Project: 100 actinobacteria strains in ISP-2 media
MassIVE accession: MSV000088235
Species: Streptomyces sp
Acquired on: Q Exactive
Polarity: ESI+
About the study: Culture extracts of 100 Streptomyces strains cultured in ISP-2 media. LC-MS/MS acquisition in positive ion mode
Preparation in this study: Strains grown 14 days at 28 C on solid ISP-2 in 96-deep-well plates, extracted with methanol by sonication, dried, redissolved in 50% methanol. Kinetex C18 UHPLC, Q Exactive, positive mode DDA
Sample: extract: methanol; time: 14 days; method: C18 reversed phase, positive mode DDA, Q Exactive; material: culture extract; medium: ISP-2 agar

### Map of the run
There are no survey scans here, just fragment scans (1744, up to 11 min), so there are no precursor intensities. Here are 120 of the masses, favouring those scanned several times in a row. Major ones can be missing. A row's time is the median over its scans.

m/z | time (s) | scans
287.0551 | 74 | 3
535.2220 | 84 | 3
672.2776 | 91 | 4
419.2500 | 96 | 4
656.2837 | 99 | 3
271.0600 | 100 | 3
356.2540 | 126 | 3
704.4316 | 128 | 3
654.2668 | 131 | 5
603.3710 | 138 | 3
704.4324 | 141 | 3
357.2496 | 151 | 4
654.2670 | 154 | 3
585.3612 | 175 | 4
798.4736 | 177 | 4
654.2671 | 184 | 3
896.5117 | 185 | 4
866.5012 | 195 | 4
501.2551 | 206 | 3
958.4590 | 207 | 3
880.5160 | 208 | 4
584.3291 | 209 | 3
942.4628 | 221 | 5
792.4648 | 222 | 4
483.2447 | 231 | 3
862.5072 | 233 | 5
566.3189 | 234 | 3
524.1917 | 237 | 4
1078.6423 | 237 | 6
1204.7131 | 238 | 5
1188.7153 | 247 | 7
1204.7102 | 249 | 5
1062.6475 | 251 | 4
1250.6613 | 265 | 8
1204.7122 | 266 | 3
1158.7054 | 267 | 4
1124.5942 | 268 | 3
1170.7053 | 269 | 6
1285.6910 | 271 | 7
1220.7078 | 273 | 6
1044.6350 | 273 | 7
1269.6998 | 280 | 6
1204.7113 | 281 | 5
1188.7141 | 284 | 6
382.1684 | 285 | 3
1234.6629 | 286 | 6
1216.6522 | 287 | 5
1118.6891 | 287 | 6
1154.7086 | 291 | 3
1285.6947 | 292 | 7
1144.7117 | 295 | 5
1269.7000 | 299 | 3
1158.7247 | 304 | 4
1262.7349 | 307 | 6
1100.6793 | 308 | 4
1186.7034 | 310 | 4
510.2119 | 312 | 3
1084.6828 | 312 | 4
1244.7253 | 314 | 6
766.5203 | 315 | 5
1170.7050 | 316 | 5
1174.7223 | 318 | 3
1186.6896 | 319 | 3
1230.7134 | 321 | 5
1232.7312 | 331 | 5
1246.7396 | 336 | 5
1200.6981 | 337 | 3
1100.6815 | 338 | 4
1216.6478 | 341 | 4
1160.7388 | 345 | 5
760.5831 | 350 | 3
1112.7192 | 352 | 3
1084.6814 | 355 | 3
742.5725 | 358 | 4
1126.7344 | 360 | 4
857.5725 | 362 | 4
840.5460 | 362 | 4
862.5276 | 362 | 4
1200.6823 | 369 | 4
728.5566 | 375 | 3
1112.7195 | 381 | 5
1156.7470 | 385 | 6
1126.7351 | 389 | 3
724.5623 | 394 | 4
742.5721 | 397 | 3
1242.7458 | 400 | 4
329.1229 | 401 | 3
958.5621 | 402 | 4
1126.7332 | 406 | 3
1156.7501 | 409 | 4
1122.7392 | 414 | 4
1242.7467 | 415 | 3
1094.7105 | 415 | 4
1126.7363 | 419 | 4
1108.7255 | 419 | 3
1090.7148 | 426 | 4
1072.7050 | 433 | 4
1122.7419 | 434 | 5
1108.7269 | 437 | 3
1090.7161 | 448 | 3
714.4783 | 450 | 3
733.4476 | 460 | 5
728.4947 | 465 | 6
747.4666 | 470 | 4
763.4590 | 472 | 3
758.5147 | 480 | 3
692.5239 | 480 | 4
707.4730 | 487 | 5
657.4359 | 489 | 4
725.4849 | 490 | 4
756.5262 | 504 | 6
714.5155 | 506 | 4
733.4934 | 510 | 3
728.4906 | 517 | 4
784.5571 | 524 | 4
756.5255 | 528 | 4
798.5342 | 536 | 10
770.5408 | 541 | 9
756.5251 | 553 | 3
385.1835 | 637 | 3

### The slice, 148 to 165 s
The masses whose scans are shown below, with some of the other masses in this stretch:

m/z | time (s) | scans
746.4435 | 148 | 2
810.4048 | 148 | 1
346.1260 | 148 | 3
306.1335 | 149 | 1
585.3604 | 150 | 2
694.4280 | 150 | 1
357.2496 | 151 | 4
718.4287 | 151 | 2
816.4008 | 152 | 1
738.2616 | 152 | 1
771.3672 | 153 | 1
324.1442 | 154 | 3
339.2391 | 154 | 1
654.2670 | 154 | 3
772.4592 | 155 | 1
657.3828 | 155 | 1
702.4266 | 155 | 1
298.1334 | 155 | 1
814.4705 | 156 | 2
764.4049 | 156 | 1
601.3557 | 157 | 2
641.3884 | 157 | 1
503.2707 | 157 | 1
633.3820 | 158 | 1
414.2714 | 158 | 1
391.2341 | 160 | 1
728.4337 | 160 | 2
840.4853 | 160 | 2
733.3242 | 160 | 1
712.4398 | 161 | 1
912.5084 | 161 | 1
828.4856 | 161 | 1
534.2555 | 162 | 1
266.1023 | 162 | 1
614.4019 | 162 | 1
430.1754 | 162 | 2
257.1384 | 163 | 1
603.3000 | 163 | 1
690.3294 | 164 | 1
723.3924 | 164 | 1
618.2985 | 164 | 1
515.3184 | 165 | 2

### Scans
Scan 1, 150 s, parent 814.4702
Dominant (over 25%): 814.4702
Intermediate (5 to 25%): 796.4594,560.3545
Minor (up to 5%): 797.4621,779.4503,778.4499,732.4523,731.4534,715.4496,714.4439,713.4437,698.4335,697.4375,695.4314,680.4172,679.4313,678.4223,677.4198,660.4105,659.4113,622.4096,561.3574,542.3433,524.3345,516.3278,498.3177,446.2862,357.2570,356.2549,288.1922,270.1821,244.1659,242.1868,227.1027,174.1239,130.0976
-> Neutral losses: H2O to 796.4594, 2 H2O to 778.4499. By mass alone: 174.1239 C7H16N3O2+, 130.0976 C5H12N3O+. No confident formula. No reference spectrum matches.

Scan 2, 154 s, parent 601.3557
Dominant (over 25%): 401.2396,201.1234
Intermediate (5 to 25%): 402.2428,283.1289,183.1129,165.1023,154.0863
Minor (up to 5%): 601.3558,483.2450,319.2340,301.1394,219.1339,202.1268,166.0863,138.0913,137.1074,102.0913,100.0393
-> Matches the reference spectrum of deferrioxamine E. Formula C27H48N6O9, ion [M+H]+, structure O=C1CCC(=O)N(O)CCCCCNC(=O)CCC(=O)N(O)CCCCCNC(=O)CCC(=O)N(O)CCCCCN1.
Peak formulas, by exact mass: 100.0393 = C4H6NO2+ | 102.0913 = C5H12NO+ | 138.0913 = C8H12NO+ | 154.0863 = C8H12NO2+ | 165.1023 = C9H13N2O+ | 166.0863 = C9H12NO2+ | 183.1129 = C9H15N2O2+ | 201.1234 = C9H17N2O3+ | 219.1339 = C9H19N2O4+ | 283.1289 = C13H19N2O5+ | 301.1394 = C13H21N2O6+ | 319.2340 = C14H31N4O4+ | 401.2396 = C18H33N4O6+ | 483.2450 = C22H35N4O8+ | 601.3558 = C27H49N6O9+ (precursor)

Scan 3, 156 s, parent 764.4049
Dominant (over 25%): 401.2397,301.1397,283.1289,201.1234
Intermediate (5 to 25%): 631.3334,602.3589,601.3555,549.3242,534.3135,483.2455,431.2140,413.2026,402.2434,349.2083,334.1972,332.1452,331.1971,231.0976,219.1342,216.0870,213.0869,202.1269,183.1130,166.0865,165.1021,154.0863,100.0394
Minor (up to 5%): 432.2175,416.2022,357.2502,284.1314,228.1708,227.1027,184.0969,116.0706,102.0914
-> By mass alone: 166.0865 C9H12NO2+, 165.1021 C9H13N2O+, 154.0863 C8H12NO2+, 100.0394 C4H6NO2+. No confident formula. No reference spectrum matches.

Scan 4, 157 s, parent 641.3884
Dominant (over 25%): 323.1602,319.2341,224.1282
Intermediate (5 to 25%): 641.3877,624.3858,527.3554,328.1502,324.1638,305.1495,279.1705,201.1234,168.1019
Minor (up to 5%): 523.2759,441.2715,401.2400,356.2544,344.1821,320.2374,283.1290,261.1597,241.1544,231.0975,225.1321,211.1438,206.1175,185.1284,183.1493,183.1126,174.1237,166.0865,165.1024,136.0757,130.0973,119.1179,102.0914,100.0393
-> No confident formula. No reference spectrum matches.

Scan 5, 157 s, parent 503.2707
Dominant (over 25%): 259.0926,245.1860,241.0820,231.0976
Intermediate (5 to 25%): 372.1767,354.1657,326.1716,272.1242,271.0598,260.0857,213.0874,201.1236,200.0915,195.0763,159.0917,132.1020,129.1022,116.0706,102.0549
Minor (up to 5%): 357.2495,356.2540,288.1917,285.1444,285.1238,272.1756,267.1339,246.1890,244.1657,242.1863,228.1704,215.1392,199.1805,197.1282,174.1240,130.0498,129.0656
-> Likely formula C22H38N4O9 ([M+H]+, ion C22H39N4O9+).
Peak formulas, by exact mass: 102.0549 = C4H8NO2+ | 116.0706 = C5H10NO2+ | 129.1022 = C6H13N2O+ | 130.0498 = C5H8NO3+ | 132.1020 = C6H14NO2+ | 159.0917 = C10H11N2+ | 195.0763 = C9H11N2O3+ | 197.1282 = C10H17N2O2+ | 200.0915 = C9H14NO4+ | 201.1236 = C9H17N2O3+ | 213.0874 = C9H13N2O4+ | 215.1392 = C10H19N2O3+ | 231.0976 = C9H15N2O5+ | 241.0820 = C10H13N2O5+ | 242.1863 = C12H24N3O2+ | 245.1860 = C12H25N2O3+ | 259.0926 = C10H15N2O6+ | 271.0598 = C15H11O5+ | 272.1242 = C11H18N3O5+ | 288.1917 = C13H26N3O4+ | 326.1716 = C15H24N3O5+ | 354.1657 = C16H24N3O6+ | 372.1767 = C16H26N3O7+

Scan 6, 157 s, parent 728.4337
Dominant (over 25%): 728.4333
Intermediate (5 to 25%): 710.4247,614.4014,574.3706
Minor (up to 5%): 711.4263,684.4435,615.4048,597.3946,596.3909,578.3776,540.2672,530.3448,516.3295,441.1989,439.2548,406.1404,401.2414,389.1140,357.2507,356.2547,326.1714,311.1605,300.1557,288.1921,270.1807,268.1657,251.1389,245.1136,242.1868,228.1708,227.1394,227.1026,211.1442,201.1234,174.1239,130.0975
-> Neutral losses: H2O to 710.4247, C5H8O4 to 596.3909. Ranked ion formulas (unconfirmed): C36H62N3O12+ 0.22. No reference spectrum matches.

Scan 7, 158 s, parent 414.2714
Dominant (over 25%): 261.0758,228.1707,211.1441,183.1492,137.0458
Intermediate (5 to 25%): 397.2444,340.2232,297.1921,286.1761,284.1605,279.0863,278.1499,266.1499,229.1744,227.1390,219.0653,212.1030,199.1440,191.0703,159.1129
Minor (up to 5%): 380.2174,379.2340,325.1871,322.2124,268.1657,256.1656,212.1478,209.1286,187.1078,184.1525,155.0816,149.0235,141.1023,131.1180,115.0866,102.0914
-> Likely formula C19H35N5O5 ([M+H]+, ion C19H36N5O5+).
Peak formulas, by exact mass: 115.0866 = C5H11N2O+ | 137.0458 = C5H5N4O+ | 149.0235 = C8H5O3+ | 159.1129 = C7H15N2O2+ | 183.1492 = C10H19N2O+ | 187.1078 = C8H15N2O3+ | 191.0703 = C11H11O3+ | 199.1440 = C10H19N2O2+ | 211.1441 = C11H19N2O2+ | 212.1030 = C9H14N3O3+ | 219.0653 = C12H11O4+ | 227.1390 = C11H19N2O3+ | 228.1707 = C11H22N3O2+ | 256.1656 = C12H22N3O3+ | 266.1499 = C13H20N3O3+ | 284.1605 = C13H22N3O4+ | 286.1761 = C13H24N3O4+ | 297.1921 = C14H25N4O3+ | 340.2232 = C17H30N3O4+ (C2H6N2O lost) | 397.2444 = C19H33N4O5+ (NH3 lost)

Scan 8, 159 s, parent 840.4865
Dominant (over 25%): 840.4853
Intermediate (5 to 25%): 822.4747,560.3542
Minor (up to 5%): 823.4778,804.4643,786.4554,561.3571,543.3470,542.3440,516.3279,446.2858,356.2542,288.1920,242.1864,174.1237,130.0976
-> Neutral losses: H2O to 822.4747, 2 H2O to 804.4643. By mass alone: 174.1237 C7H16N3O2+, 130.0976 C5H12N3O+. No confident formula. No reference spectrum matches.

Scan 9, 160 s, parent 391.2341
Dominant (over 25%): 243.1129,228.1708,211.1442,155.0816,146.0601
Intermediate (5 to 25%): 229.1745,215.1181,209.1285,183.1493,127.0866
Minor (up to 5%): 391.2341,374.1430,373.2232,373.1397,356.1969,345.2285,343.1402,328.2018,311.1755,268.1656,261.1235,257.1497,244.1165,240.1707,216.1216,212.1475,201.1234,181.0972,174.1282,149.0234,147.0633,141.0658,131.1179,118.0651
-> Likely formula C20H30N4O4 ([M+H]+, ion C20H31N4O4+). Likely class: Carboxylic acids and derivatives.
Peak formulas, by exact mass: 118.0651 = C8H8N+ | 127.0866 = C6H11N2O+ | 146.0601 = C9H8NO+ | 155.0816 = C7H11N2O2+ | 183.1493 = C10H19N2O+ | 209.1285 = C11H17N2O2+ | 211.1442 = C11H19N2O2+ | 215.1181 = C13H15N2O+ | 228.1708 = C11H22N3O2+ | 243.1129 = C14H15N2O2+ | 356.1969 = C20H26N3O3+ (H2O + NH3 lost) | 391.2341 = C20H31N4O4+ (precursor)

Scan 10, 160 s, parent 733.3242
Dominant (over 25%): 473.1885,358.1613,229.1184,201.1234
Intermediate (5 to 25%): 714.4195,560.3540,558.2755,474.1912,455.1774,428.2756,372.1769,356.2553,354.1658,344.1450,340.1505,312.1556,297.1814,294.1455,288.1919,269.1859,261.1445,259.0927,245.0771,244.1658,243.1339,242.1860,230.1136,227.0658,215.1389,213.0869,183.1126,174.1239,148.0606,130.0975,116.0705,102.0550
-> Tentative composition C30H49N6O15+.
Peak formulas, by exact mass: 102.0550 = C4H8NO2+ | 116.0705 = C5H10NO2+ | 130.0975 = C5H12N3O+ | 148.0606 = C5H10NO4+ | 174.1239 = C7H16N3O2+ | 183.1126 = C9H15N2O2+ | 201.1234 = C9H17N2O3+ | 213.0869 = C9H13N2O4+ | 215.1389 = C10H19N2O3+ | 227.0658 = C9H11N2O5+ | 229.1184 = C10H17N2O4+ | 230.1136 = C9H16N3O4+ | 242.1860 = C12H24N3O2+ | 243.1339 = C11H19N2O4+ | 244.1658 = C11H22N3O3+ | 245.0771 = C9H13N2O6+ | 259.0927 = C10H15N2O6+ | 261.1445 = C11H21N2O5+ | 269.1859 = C14H25N2O3+ | 288.1919 = C13H26N3O4+ | 294.1455 = C14H20N3O4+ | 312.1556 = C14H22N3O5+ | 340.1505 = C15H22N3O6+ | 344.1450 = C14H22N3O7+ | 354.1658 = C16H24N3O6+ | 356.2553 = C18H34N3O4+ | 358.1613 = C15H24N3O7+ | 372.1769 = C16H26N3O7+ | 428.2756 = C21H38N3O6+ | 473.1885 = C19H29N4O10+
Candidates for C30H48N6O15 [M+H]+, with the chance of each: CCC(C)C(NC(=O)C(N)CC(=O)O)C(=O)NC(CCC(=O)O)C(=O)NC(C(=O)NC(CCC(=O)O)C(=O)NC(CCC(=O)O)C(=O)O)C(C)C (in silico), p=0.05 | CC(C)CC(NC(=O)C(CC(=O)O)NC(=O)C(CC(C)C)NC(=O)C(CC(=O)O)NC(=O)C(N)CCC(=O)O)C(=O)NC(CCC(=O)O)C(=O)O (in silico), p=0.03 | CCC(C)C(N)C(=O)NC(CCC(=O)O)C(=O)NC(CCC(=O)O)C(=O)NC(C(=O)NC(CC(=O)O)C(=O)NC(CCC(=O)O)C(=O)O)C(C)C (in silico), p=0.03 | other, p=0.89

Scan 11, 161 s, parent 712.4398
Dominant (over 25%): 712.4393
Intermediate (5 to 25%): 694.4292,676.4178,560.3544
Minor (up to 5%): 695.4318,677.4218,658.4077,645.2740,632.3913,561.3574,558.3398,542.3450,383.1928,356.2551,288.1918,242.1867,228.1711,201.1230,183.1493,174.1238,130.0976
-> Neutral losses: H2O to 694.4292, 2 H2O to 676.4178. By mass alone: 174.1238 C7H16N3O2+, 130.0976 C5H12N3O+. Ranked ion formulas (unconfirmed): C36H62N3O11+ 0.11. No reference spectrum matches.

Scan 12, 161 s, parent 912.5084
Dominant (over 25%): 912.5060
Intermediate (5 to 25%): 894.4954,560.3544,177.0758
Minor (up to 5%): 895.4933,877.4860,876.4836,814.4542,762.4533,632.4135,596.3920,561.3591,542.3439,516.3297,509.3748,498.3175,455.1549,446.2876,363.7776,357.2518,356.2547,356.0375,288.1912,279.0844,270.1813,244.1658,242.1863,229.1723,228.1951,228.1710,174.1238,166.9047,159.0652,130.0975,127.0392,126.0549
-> Tentative composition C48H75NNaO14+.
Peak formulas, by exact mass: 126.0549 = C6H8NO2+ | 127.0392 = C6H7O3+ | 159.0652 = C7H11O4+ | 177.0758 = C7H13O5+ | 228.1951 = C13H26NO2+ | 279.0844 = C12H16NaO6+ | 356.0375 = C15H11NNaO8+ | 356.2547 = C21H35NNaO2+ | 446.2876 = C24H41NNaO5+ | 455.1549 = C21H27O11+ | 509.3748 = C35H50NaO+ | 516.3297 = C28H47NNaO6+ | 542.3439 = C30H49NNaO6+ | 560.3544 = C30H51NNaO7+ | 596.3920 = C34H55NNaO6+ | 762.4533 = C43H65NNaO9+ | 894.4954 = C48H73NNaO13+ (H2O lost) | 912.5060 = C48H75NNaO14+ (precursor)

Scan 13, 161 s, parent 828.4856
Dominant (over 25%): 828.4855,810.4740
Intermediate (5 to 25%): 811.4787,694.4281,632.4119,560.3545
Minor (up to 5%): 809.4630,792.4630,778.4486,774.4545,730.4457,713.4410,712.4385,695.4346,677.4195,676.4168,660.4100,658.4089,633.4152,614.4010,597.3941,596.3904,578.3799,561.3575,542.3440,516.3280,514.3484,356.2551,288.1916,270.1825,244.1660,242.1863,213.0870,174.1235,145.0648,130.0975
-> Neutral losses: H2O to 810.4740, 2 H2O to 792.4630. By mass alone: 174.1235 C7H16N3O2+, 130.0975 C5H12N3O+. No confident formula. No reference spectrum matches.

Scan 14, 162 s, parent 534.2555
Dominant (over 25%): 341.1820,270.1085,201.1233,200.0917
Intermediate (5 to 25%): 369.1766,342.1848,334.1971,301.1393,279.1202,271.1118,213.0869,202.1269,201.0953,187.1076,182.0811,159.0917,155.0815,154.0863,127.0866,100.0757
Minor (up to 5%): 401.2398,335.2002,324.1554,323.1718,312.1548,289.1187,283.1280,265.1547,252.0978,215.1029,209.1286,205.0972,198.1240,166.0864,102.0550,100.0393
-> Tentative composition C25H36N5O8+.
Peak formulas, by exact mass: 100.0757 = C5H10NO+ | 127.0866 = C6H11N2O+ | 154.0863 = C8H12NO2+ | 155.0815 = C7H11N2O2+ | 159.0917 = C10H11N2+ | 182.0811 = C9H12NO3+ | 187.1076 = C8H15N2O3+ | 198.1240 = C9H16N3O2+ | 200.0917 = C9H14NO4+ | 201.1233 = C9H17N2O3+ | 213.0869 = C9H13N2O4+ | 270.1085 = C11H16N3O5+ | 301.1393 = C13H21N2O6+ | 323.1718 = C15H23N4O4+ | 334.1971 = C14H28N3O6+ | 341.1820 = C15H25N4O5+ | 369.1766 = C16H25N4O6+

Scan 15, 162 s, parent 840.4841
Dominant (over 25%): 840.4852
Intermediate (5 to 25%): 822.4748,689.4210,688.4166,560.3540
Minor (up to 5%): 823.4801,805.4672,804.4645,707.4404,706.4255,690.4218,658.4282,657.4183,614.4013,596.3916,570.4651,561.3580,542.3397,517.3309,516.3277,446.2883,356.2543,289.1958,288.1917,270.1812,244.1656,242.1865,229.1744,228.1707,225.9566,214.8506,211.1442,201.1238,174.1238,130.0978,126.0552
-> Neutral losses: H2O to 822.4748, 2 H2O to 804.4645. By mass alone: 174.1238 C7H16N3O2+, 130.0978 C5H12N3O+. No confident formula. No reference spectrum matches.

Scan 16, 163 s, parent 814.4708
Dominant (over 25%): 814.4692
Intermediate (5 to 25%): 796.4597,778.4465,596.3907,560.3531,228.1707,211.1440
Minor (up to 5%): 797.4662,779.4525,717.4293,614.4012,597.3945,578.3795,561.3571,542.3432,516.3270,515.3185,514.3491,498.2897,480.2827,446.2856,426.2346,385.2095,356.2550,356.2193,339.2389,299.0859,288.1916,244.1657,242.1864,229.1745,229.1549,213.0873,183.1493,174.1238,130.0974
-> Neutral losses: H2O to 796.4597. By mass alone: 174.1238 C7H16N3O2+, 130.0974 C5H12N3O+. No confident formula. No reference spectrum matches.

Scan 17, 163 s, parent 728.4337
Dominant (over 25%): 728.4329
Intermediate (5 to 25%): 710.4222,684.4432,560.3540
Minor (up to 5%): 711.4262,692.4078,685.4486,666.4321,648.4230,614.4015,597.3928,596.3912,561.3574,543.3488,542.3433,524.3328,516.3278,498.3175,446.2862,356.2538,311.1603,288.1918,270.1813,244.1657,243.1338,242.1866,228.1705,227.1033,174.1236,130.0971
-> Tentative composition C39H63NNaO10+.
Peak formulas, by exact mass: 446.2862 = C24H41NNaO5+ | 498.3175 = C28H45NNaO5+ | 516.3278 = C28H47NNaO6+ | 560.3540 = C30H51NNaO7+ | 596.3912 = C34H55NNaO6+ | 614.4015 = C34H57NNaO7+ | 648.4230 = C38H59NNaO6+ (CH4O4 lost) | 666.4321 = C38H61NNaO7+ (CH2O3 lost) | 684.4432 = C38H63NNaO8+ (CO2 lost) | 710.4222 = C39H61NNaO9+ (H2O lost) | 728.4329 = C39H63NNaO10+ (precursor)

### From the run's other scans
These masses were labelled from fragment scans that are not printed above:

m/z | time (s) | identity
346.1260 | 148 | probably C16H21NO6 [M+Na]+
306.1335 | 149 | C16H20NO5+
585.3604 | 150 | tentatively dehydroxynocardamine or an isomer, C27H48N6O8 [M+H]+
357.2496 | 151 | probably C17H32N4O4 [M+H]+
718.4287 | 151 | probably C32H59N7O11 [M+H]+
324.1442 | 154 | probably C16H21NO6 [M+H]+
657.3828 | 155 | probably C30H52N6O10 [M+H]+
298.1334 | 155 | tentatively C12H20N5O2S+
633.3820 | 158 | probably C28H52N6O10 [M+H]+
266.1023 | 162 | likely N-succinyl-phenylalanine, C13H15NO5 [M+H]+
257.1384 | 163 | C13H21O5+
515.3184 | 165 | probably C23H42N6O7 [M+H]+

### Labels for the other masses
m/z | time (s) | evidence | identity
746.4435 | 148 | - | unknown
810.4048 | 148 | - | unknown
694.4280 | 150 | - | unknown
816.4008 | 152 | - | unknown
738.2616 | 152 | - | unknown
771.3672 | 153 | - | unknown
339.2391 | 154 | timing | probably [M+H-H2O]+ of the molecule that gives 357.2496 (C17H32N4O4)
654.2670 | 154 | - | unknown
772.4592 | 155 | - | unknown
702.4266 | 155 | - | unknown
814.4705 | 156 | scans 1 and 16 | unknown
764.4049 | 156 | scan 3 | unknown
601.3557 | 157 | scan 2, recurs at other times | putatively deferrioxamine E, C27H48N6O9 [M+H]+ (perhaps background, or a peak's tail)
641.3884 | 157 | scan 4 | unknown
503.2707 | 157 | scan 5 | probably C22H38N4O9 [M+H]+
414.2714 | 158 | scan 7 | probably C19H35N5O5 [M+H]+
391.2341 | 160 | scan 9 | probably C20H30N4O4 [M+H]+
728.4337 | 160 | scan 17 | tentatively C39H63NNaO10+
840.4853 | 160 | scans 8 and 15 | unknown
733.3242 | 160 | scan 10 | tentatively C30H49N6O15+
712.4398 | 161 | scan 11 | unknown
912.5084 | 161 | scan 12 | tentatively C48H75NNaO14+
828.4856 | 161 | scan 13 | unknown
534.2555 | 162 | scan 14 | tentatively C25H36N5O8+
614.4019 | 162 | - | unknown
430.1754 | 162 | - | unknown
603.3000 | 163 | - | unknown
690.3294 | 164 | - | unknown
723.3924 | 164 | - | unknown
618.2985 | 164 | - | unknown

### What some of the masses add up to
- At 151 s, 2 masses probably come from one molecule, C17H32N4O4: 357.2496 [M+H]+ and 339.2391 [M+H-H2O]+.